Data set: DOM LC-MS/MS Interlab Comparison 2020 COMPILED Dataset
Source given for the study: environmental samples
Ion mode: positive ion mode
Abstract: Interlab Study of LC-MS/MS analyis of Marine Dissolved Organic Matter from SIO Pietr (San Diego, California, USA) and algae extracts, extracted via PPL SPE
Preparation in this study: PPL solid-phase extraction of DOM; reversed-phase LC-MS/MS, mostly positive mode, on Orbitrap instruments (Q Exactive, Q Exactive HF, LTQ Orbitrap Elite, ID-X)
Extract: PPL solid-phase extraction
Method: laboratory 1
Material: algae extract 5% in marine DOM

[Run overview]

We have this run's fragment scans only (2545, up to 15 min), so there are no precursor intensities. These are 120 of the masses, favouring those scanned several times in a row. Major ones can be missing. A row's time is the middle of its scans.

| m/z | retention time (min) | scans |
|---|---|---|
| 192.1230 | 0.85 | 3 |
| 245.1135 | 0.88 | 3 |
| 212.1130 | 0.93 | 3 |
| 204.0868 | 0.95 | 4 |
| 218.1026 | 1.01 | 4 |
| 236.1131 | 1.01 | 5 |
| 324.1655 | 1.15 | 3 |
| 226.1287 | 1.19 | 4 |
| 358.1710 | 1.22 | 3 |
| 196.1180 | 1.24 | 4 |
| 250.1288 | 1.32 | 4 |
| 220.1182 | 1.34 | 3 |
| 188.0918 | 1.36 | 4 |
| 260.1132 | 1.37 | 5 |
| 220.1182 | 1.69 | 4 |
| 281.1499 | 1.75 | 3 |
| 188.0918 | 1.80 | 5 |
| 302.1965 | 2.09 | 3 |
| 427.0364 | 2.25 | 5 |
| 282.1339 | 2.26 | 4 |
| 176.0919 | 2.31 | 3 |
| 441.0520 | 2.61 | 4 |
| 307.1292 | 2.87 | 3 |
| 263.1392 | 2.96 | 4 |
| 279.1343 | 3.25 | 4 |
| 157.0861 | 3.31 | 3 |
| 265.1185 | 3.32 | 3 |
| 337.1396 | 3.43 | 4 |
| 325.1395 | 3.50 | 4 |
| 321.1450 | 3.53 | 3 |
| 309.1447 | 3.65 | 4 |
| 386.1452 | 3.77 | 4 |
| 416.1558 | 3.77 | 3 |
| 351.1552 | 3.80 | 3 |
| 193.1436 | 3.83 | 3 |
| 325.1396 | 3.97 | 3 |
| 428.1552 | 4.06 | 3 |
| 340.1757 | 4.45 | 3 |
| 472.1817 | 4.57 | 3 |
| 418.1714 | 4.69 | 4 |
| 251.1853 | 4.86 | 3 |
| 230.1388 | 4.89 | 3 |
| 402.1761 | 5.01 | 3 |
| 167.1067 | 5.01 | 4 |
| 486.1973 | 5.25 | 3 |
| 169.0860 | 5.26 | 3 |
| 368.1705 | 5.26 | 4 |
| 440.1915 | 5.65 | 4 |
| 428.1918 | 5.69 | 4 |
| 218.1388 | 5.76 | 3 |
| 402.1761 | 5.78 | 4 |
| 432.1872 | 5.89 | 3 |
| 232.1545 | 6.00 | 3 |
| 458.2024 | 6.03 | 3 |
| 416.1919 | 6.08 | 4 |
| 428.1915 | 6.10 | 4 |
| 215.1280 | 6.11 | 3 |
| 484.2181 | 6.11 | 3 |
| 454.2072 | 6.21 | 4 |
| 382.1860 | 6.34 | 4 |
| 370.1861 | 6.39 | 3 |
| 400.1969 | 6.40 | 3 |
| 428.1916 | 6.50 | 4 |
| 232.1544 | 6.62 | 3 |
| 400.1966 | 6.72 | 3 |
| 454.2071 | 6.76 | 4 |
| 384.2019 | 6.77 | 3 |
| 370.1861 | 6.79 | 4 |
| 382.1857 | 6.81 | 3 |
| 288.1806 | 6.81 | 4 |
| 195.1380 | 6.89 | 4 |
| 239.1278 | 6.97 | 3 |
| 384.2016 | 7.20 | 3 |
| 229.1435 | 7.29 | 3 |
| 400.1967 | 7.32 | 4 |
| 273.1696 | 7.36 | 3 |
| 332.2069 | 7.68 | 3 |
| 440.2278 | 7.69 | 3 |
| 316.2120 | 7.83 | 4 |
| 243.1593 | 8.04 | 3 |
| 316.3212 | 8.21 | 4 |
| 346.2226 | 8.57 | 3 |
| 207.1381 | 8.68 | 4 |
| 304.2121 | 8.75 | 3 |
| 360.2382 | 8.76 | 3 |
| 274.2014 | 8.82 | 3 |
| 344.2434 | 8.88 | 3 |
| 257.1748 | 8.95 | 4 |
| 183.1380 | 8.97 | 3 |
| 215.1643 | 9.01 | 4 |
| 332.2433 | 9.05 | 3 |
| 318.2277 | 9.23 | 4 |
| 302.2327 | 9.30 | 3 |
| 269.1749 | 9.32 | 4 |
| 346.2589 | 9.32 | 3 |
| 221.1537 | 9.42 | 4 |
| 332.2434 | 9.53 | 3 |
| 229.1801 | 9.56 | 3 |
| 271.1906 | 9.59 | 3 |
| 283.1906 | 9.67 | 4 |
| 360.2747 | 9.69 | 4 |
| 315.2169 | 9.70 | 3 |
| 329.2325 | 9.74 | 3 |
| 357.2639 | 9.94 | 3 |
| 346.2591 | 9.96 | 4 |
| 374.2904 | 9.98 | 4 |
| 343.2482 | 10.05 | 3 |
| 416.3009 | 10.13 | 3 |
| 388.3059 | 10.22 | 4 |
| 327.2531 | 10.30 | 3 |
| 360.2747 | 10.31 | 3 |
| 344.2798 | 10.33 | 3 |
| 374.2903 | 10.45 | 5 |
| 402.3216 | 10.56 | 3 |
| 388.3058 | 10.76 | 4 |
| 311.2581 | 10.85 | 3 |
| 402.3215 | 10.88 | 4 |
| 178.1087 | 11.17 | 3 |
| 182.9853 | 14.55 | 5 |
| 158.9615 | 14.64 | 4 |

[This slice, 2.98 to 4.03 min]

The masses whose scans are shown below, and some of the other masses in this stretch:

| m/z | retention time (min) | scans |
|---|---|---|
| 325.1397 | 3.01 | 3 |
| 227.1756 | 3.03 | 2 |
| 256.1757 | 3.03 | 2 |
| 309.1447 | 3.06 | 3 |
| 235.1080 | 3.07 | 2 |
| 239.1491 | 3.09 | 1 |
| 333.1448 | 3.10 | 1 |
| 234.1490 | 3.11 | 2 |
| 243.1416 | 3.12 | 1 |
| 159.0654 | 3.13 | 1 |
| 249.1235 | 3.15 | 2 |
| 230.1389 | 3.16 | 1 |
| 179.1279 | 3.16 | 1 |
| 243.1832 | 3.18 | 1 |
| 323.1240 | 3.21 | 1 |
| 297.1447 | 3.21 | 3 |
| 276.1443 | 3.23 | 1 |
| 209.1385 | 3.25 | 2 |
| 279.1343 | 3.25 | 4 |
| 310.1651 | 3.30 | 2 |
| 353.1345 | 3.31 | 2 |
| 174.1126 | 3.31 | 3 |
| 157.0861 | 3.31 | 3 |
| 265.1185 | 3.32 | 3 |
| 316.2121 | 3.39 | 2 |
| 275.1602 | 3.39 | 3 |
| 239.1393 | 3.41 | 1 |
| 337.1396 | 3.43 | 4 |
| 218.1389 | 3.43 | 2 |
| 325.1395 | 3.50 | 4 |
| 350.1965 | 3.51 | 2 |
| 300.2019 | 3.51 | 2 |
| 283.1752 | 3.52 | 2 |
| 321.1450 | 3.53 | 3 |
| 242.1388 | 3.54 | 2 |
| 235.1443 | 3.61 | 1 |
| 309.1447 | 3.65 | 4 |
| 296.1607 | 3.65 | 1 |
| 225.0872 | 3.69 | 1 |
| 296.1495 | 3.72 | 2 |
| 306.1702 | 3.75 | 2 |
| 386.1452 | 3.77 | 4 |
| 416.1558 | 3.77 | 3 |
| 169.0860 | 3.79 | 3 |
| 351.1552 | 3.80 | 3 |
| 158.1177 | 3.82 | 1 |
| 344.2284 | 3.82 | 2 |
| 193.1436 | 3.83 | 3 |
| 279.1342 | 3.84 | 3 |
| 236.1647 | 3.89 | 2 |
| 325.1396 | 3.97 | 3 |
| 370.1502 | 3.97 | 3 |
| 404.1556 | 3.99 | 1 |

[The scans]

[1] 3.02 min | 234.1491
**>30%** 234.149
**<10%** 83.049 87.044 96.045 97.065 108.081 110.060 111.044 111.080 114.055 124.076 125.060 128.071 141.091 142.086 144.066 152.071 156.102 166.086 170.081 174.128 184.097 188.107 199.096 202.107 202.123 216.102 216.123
Composition C14H20NO2+; not identified further. Confidence 1.00.
Assigned peaks:
  83.049 C5H7O+
  87.044 C4H7O2+
  96.045 C5H6NO+
  97.065 C6H9O+
  108.081 C7H10N+
  110.060 C6H8NO+
  111.044 C6H7O2+
  111.080 C7H11O+
  114.055 C5H8NO2+
  124.076 C7H10NO+
  125.060 C7H9O2+
  128.071 C6H10NO2+
  141.091 C8H13O2+ loss of C6H7N
  142.086 C7H12NO2+ loss of C7H8
  152.071 C8H10NO2+ loss of C6H10
  156.102 C8H14NO2+ loss of C6H6
  166.086 C9H12NO2+ loss of C5H8
  174.128 C12H16N+ loss of C2H4O2
  188.107 C12H14NO+ loss of C2H6O
  202.123 C13H16NO+ loss of CH4O
  234.149 C14H20NO2+ (precursor)

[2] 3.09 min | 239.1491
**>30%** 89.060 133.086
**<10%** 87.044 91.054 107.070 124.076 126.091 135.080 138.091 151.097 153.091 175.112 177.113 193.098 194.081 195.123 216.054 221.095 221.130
Likely pentaethylene glycol, OCCOCCOCCOCCOCCO (C10H22O6, [M+H]+). Confidence 0.84.
Assigned peaks:
  89.060 C4H9O2+ (*CCOCCO)
  133.086 C6H13O3+ (*CCOCCOCCO)
  153.091 C9H13O2+
Candidates for C10H22O6 [M+H]+, with the chance of each:
  0.84 pentaethylene glycol, OCCOCCOCCOCCOCCO
  0.16 none of these

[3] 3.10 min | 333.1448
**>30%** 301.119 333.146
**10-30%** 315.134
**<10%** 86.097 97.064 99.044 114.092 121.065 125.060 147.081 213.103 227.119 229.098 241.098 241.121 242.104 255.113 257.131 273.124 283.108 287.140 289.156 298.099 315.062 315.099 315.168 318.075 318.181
C17H21N2O5+; most likely C17H20N2O5 as [M+H]+. No structure assigned. Confidence 0.87.
Assigned peaks:
  241.098 C14H13N2O2+ loss of C3H8O3
  255.113 C15H15N2O2+ loss of C2H6O3
  273.124 C15H17N2O3+ loss of C2H4O2
  283.108 C16H15N2O3+
  301.119 C16H17N2O4+ loss of CH4O
  315.134 C17H19N2O4+ loss of H2O
  333.146 C17H21N2O5+ (precursor)

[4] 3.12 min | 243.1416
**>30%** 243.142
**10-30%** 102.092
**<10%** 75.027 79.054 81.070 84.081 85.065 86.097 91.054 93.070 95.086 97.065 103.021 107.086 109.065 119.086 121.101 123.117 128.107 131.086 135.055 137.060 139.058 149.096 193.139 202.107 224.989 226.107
Fragments with one fitting formula: 123.117 C9H15+, 121.101 C9H13+, 109.065 C7H9O+, 107.086 C8H11+, 102.092 C5H12NO+, 95.086 C7H11+, 93.070 C7H9+, 85.065 C5H9O+, 84.081 C5H10N+, 81.070 C6H9+, 79.054 C6H7+.

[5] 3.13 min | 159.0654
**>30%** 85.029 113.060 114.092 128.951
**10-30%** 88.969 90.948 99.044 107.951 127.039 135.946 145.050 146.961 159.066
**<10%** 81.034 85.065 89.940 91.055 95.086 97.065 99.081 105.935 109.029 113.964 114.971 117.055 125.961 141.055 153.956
Losses from the precursor: CH4O to 127.039, CH2O2 to 113.060, C2H4O2 to 99.044. Fragments with one fitting formula: 145.050 C6H9O4+, 141.055 C7H9O3+, 127.039 C6H7O3+, 113.060 C6H9O2+, 99.044 C5H7O2+, 85.029 C4H5O2+, 81.034 C5H5O+.

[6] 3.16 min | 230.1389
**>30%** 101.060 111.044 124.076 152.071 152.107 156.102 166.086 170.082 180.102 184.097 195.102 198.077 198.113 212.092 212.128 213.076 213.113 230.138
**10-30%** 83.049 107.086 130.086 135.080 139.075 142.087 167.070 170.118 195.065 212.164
C11H20NO4+; most likely C11H19NO4 as [M+H]+. No structure assigned. Confidence 0.73.
Assigned peaks:
  83.049 C5H7O+
  101.060 C5H9O2+
  107.086 C8H11+
  111.044 C6H7O2+
  124.076 C7H10NO+
  130.086 C6H12NO2+
  135.080 C9H11O+
  139.075 C8H11O2+ loss of C3H9NO2
  142.087 C7H12NO2+ loss of C4H8O2
  152.071 C8H10NO2+
  152.107 C9H14NO+ loss of C2H6O3
  156.102 C8H14NO2+ loss of C3H6O2
  166.086 C9H12NO2+
  167.070 C9H11O3+
  170.082 C8H12NO3+ loss of C3H8O
  170.118 C9H16NO2+ loss of C2H4O2
  180.102 C10H14NO2+
  184.097 C9H14NO3+ loss of C2H6O
  195.102 C11H15O3+ loss of H2O + NH3
  198.113 C10H16NO3+ loss of CH4O
  212.128 C11H18NO3+ loss of H2O
  213.113 C11H17O4+ loss of NH3
  230.138 C11H20NO4+ (precursor)

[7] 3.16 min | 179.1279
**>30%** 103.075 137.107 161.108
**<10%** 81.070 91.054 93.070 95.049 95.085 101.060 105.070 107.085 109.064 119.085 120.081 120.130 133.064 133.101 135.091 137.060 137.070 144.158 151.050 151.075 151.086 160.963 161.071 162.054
Ion formula probably C8H19O4+. Much of the strong signal is not assigned to this ion.

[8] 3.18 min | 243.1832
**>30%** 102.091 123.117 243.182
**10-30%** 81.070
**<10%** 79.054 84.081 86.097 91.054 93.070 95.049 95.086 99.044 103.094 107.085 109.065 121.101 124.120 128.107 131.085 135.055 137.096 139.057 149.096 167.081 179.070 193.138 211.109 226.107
Fragments with one fitting formula: 123.117 C9H15+, 102.091 C5H12NO+, 84.081 C5H10N+, 81.070 C6H9+.

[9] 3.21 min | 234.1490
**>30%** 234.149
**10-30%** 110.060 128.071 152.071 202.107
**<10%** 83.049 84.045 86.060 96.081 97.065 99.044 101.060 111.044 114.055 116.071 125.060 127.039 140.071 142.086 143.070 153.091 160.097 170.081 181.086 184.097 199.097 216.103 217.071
Composition C14H20NO2+; not identified further. Confidence 0.99.
Assigned peaks:
  83.049 C5H7O+
  84.045 C4H6NO+
  86.060 C4H8NO+
  96.081 C6H10N+
  97.065 C6H9O+
  99.044 C5H7O2+
  101.060 C5H9O2+
  110.060 C6H8NO+
  111.044 C6H7O2+
  114.055 C5H8NO2+
  116.071 C5H10NO2+
  125.060 C7H9O2+
  128.071 C6H10NO2+
  140.071 C7H10NO2+ loss of C7H10
  142.086 C7H12NO2+ loss of C7H8
  152.071 C8H10NO2+ loss of C6H10
  153.091 C9H13O2+ loss of C5H7N
  234.149 C14H20NO2+ (precursor)

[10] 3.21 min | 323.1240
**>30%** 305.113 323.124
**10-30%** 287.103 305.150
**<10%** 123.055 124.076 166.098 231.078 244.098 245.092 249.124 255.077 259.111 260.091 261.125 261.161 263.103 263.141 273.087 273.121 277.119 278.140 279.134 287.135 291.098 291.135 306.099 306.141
C15H19N2O6+; most likely C15H18N2O6 as [M+H]+. No structure assigned. Confidence 0.88.
Assigned peaks:
  123.055 C6H7N2O+
  124.076 C7H10NO+
  244.098 C14H14NO3+ loss of CH5NO3
  245.092 C13H13N2O3+ loss of C2H6O3
  249.124 C13H17N2O3+ loss of C2H2O3
  255.077 C14H11N2O3+
  260.091 C14H14NO4+ loss of CH5NO2
  263.103 C13H15N2O4+ loss of C2H4O2
  273.087 C14H13N2O4+
  277.119 C14H17N2O4+ loss of CH2O2
  279.134 C14H19N2O4+ loss of CO2
  287.103 C15H15N2O4+ loss of 2 H2O
  291.098 C14H15N2O5+ loss of CH4O
  305.113 C15H17N2O5+ loss of H2O
  323.124 C15H19N2O6+ (precursor)

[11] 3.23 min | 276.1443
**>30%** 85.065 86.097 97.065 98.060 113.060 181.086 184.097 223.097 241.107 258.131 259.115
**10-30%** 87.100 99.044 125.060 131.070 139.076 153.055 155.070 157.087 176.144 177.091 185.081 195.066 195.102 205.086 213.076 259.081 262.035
Composition C12H22NO6+; not identified further. Confidence 0.99.
Assigned peaks:
  85.065 C5H9O+
  97.065 C6H9O+
  99.044 C5H7O2+
  113.060 C6H9O2+
  125.060 C7H9O2+
  131.070 C6H11O3+
  139.076 C8H11O2+
  155.070 C8H11O3+
  157.087 C8H13O3+
  177.091 C11H13O2+
  181.086 C10H13O3+
  184.097 C9H14NO3+ loss of C3H8O3
  185.081 C9H13O4+ loss of C3H9NO2
  195.066 C10H11O4+
  195.102 C11H15O3+
  205.086 C12H13O3+
  213.076 C10H13O5+
  223.097 C12H15O4+ loss of 2 H2O + NH3
  241.107 C12H17O5+ loss of H2O + NH3

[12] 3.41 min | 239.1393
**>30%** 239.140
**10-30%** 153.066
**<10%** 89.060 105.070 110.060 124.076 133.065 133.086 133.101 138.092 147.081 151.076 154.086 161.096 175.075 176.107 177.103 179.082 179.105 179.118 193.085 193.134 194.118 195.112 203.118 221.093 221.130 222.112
Composition C12H19N2O3+; not identified further. Confidence 0.99.
Assigned peaks:
  105.070 C8H9+
  110.060 C6H8NO+
  124.076 C7H10NO+
  133.065 C9H9O+
  133.101 C10H13+
  138.092 C8H12NO+
  147.081 C10H11O+ loss of C2H8N2O2
  151.076 C9H11O2+ loss of C3H8N2O
  153.066 C7H9N2O2+ loss of C5H10O
  154.086 C8H12NO2+ loss of C4H7NO
  161.096 C11H13O+ loss of CH6N2O2
  175.075 C11H11O2+
  176.107 C11H14NO+ loss of CH5NO2
  177.103 C10H13N2O+ loss of C2H6O2
  179.082 C9H11N2O2+ loss of C3H8O
  179.118 C10H15N2O+ loss of C2H4O2
  193.134 C11H17N2O+ loss of CH2O2
  194.118 C11H16NO2+ loss of CH3NO
  195.112 C10H15N2O2+ loss of C2H4O
  203.118 C12H15N2O+ loss of 2 H2O
  222.112 C12H16NO3+ loss of NH3
  239.140 C12H19N2O3+ (precursor)

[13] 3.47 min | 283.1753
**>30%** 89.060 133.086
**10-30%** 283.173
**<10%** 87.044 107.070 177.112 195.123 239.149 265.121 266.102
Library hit: Hexaethylene glycol; C12H26O7; [M+H]+; OCCOCCOCCOCCOCCOCCO.
Assigned peaks:
  87.044 C4H7O2+
  89.060 C4H9O2+ (*CCOCCO)
  133.086 C6H13O3+ (*CCOCCOCCO)
  177.112 C8H17O4+ (*CCOCCOCCOCCO)
  195.123 C8H19O5+ (*OCCOCCOCCOCCO)
  239.149 C10H23O6+ loss of C2H4O
  283.173 C12H27O7+ (precursor)

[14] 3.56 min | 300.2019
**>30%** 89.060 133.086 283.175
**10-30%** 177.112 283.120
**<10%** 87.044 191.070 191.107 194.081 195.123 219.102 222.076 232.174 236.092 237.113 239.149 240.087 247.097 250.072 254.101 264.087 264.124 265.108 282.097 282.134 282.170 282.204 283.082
Appears at about the same time as scan 13, and the two masses fit one molecule, C12H26O7, as [M+H]+ there and [M+NH4]+ here. The ion is then C12H30NO7+.
Assigned peaks:
  89.060 C4H9O2+
  133.086 C6H13O3+
  195.123 C8H19O5+
  283.175 C12H27O7+ loss of NH3

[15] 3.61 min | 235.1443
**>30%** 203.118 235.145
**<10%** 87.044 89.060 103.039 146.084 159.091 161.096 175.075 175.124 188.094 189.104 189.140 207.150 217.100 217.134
C13H19N2O2+; most likely C13H18N2O2 as [M+H]+. No structure assigned. Confidence 0.73.
Assigned peaks:
  175.124 C11H15N2+ loss of C2H4O2
  203.118 C12H15N2O+ loss of CH4O
  217.134 C13H17N2O+ loss of H2O
  235.145 C13H19N2O2+ (precursor)

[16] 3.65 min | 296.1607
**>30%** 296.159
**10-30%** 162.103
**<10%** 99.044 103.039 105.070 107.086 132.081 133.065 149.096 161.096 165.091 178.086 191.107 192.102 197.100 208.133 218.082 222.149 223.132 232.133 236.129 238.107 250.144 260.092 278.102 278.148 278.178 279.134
Ion formula probably C14H22N3O4+. Another ion of the same compound would help confirm this. Confidence 0.52.
Assigned peaks:
  99.044 C5H7O2+
  103.039 C4H7O3+
  105.070 C8H9+
  107.086 C8H11+
  132.081 C9H10N+
  133.065 C9H9O+
  149.096 C10H13O+
  161.096 C11H13O+
  162.103 C9H12N3+
  165.091 C10H13O2+
  178.086 C10H12NO2+
  191.107 C12H15O2+
  192.102 C11H14NO2+
  208.133 C12H18NO2+ loss of C2H4N2O2
  218.082 C12H12NO3+
  222.149 C13H20NO2+ loss of CH2N2O2
  223.132 C13H19O3+ loss of CH3N3O
  236.129 C13H18NO3+ loss of CH4N2O
  238.107 C12H16NO4+ loss of C2H6N2
  279.134 C14H19N2O4+ loss of NH3
  296.159 C14H22N3O4+ (precursor)

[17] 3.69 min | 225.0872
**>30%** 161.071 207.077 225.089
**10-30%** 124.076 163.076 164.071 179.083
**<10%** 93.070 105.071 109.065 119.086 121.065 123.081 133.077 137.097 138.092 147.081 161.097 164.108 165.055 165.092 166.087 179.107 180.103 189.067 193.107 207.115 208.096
C10H13N2O4+; most likely C10H12N2O4 as [M+H]+. No structure assigned. Confidence 0.75.
Assigned peaks:
  124.076 C7H10NO+
  133.077 C8H9N2+ loss of C2H4O4
  161.071 C9H9N2O+ loss of CH2O2 + H2O
  164.071 C9H10NO2+ loss of CH3NO2
  179.083 C9H11N2O2+ loss of CH2O2
  189.067 C10H9N2O2+ loss of 2 H2O
  207.077 C10H11N2O3+ loss of H2O
  225.089 C10H13N2O4+ (precursor)

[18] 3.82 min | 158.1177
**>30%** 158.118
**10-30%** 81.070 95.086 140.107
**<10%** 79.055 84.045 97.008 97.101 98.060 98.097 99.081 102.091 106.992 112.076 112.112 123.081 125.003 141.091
Composition C8H16NO2+; not identified further. Confidence 1.00.
Assigned peaks:
  79.055 C6H7+
  81.070 C6H9+ loss of C2H7NO2
  84.045 C4H6NO+ loss of C4H10O
  95.086 C7H11+ loss of CH5NO2
  97.101 C7H13+ loss of CH3NO2
  98.060 C5H8NO+ loss of C3H8O
  98.097 C6H12N+ loss of C2H4O2
  99.081 C6H11O+ loss of C2H5NO
  102.091 C5H12NO+ loss of C3H4O
  112.076 C6H10NO+ loss of C2H6O
  112.112 C7H14N+ loss of CH2O2
  123.081 C8H11O+ loss of H2O + NH3
  140.107 C8H14NO+ loss of H2O
  141.091 C8H13O2+ loss of NH3
  158.118 C8H16NO2+ (precursor)

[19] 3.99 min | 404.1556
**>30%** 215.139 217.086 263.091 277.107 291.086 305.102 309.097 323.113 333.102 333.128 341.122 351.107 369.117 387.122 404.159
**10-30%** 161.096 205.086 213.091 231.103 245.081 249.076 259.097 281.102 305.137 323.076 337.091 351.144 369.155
Composition C17H26NO10+; not identified further. Confidence 0.99.
Assigned peaks:
  161.096 C11H13O+
  205.086 C12H13O3+
  213.091 C14H13O2+
  217.086 C13H13O3+
  245.081 C14H13O4+
  259.097 C15H15O4+
  263.091 C14H15O5+
  277.107 C15H17O5+
  281.102 C14H17O6+
  291.086 C15H15O6+
  305.102 C16H17O6+
  309.097 C15H17O7+
  323.076 C15H15O8+
  323.113 C16H19O7+
  337.091 C16H17O8+
  351.107 C17H19O8+ loss of 2 H2O + NH3
  369.117 C17H21O9+ loss of H2O + NH3
  404.159 C17H26NO10+ (precursor)

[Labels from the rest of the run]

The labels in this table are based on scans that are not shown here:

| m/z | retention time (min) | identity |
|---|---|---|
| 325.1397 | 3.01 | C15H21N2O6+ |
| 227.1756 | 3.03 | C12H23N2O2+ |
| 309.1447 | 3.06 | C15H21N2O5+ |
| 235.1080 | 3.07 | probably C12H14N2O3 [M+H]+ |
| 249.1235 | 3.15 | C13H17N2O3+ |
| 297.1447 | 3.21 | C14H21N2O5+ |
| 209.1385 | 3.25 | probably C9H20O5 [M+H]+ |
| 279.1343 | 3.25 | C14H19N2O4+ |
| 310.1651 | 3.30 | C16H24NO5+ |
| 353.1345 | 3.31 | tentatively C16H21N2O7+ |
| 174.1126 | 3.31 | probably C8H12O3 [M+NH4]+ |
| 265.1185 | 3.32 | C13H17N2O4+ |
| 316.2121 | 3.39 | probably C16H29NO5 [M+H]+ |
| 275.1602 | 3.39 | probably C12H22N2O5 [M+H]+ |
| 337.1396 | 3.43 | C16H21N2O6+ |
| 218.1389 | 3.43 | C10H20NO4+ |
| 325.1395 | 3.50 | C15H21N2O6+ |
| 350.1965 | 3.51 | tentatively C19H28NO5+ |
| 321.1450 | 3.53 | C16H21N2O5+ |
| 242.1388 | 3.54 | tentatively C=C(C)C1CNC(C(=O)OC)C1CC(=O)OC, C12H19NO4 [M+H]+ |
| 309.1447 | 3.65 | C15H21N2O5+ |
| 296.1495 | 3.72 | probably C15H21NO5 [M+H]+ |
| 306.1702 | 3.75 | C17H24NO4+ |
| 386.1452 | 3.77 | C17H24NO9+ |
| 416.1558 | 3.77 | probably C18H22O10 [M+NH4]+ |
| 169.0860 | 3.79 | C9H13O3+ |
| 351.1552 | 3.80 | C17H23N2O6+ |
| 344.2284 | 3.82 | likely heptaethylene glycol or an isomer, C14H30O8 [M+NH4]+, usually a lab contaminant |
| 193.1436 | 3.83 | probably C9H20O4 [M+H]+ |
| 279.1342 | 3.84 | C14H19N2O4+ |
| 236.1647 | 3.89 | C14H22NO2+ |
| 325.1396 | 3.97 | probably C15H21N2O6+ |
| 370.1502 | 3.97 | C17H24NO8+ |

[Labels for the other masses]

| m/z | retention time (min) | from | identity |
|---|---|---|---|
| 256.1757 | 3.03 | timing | probably [M+NH4]+ of the molecule that gives 239.1491 (likely pentaethylene glycol), usually a lab contaminant |
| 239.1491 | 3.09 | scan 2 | likely pentaethylene glycol, C10H22O6 [M+H]+, usually a lab contaminant |
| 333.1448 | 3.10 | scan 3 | probably C17H20N2O5 [M+H]+ |
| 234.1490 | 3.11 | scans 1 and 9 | C14H20NO2+ |
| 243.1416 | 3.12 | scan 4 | unknown |
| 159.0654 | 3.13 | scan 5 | unknown |
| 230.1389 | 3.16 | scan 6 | probably C11H19NO4 [M+H]+ |
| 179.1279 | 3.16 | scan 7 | tentatively C8H19O4+ (the spectrum may be mixed) |
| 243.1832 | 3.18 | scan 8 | unknown |
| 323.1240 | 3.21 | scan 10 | probably C15H18N2O6 [M+H]+ |
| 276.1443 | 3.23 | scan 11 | C12H22NO6+ |
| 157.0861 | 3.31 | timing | probably [M+H]+ of the molecule that gives 174.1126 (C8H12O3) |
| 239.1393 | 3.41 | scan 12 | C12H19N2O3+ |
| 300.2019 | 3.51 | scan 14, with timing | probably [M+NH4]+ of the molecule that gives 283.1752 (putatively Hexaethylene glycol), usually a lab contaminant |
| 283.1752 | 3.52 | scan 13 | putatively Hexaethylene glycol, C12H26O7 [M+H]+, usually a lab contaminant |
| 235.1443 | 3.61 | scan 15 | probably C13H18N2O2 [M+H]+ |
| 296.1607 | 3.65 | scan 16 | tentatively C14H22N3O4+ |
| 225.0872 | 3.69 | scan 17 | probably C10H12N2O4 [M+H]+ |
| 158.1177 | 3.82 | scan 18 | C8H16NO2+ |
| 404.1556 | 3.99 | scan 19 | C17H26NO10+ |

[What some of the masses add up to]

- At 3.09 min, 2 masses probably come from one molecule, likely pentaethylene glycol (C10H22O6), usually a lab contaminant: 239.1491 [M+H]+ and 256.1757 [M+NH4]+.
- At 3.31 min, 2 masses probably come from one molecule, C8H12O3: 174.1126 [M+NH4]+ and 157.0861 [M+H]+.
- At 3.52 min, 2 masses probably come from one molecule, putatively Hexaethylene glycol (C12H26O7), usually a lab contaminant: 283.1752 [M+H]+ and 300.2019 [M+NH4]+.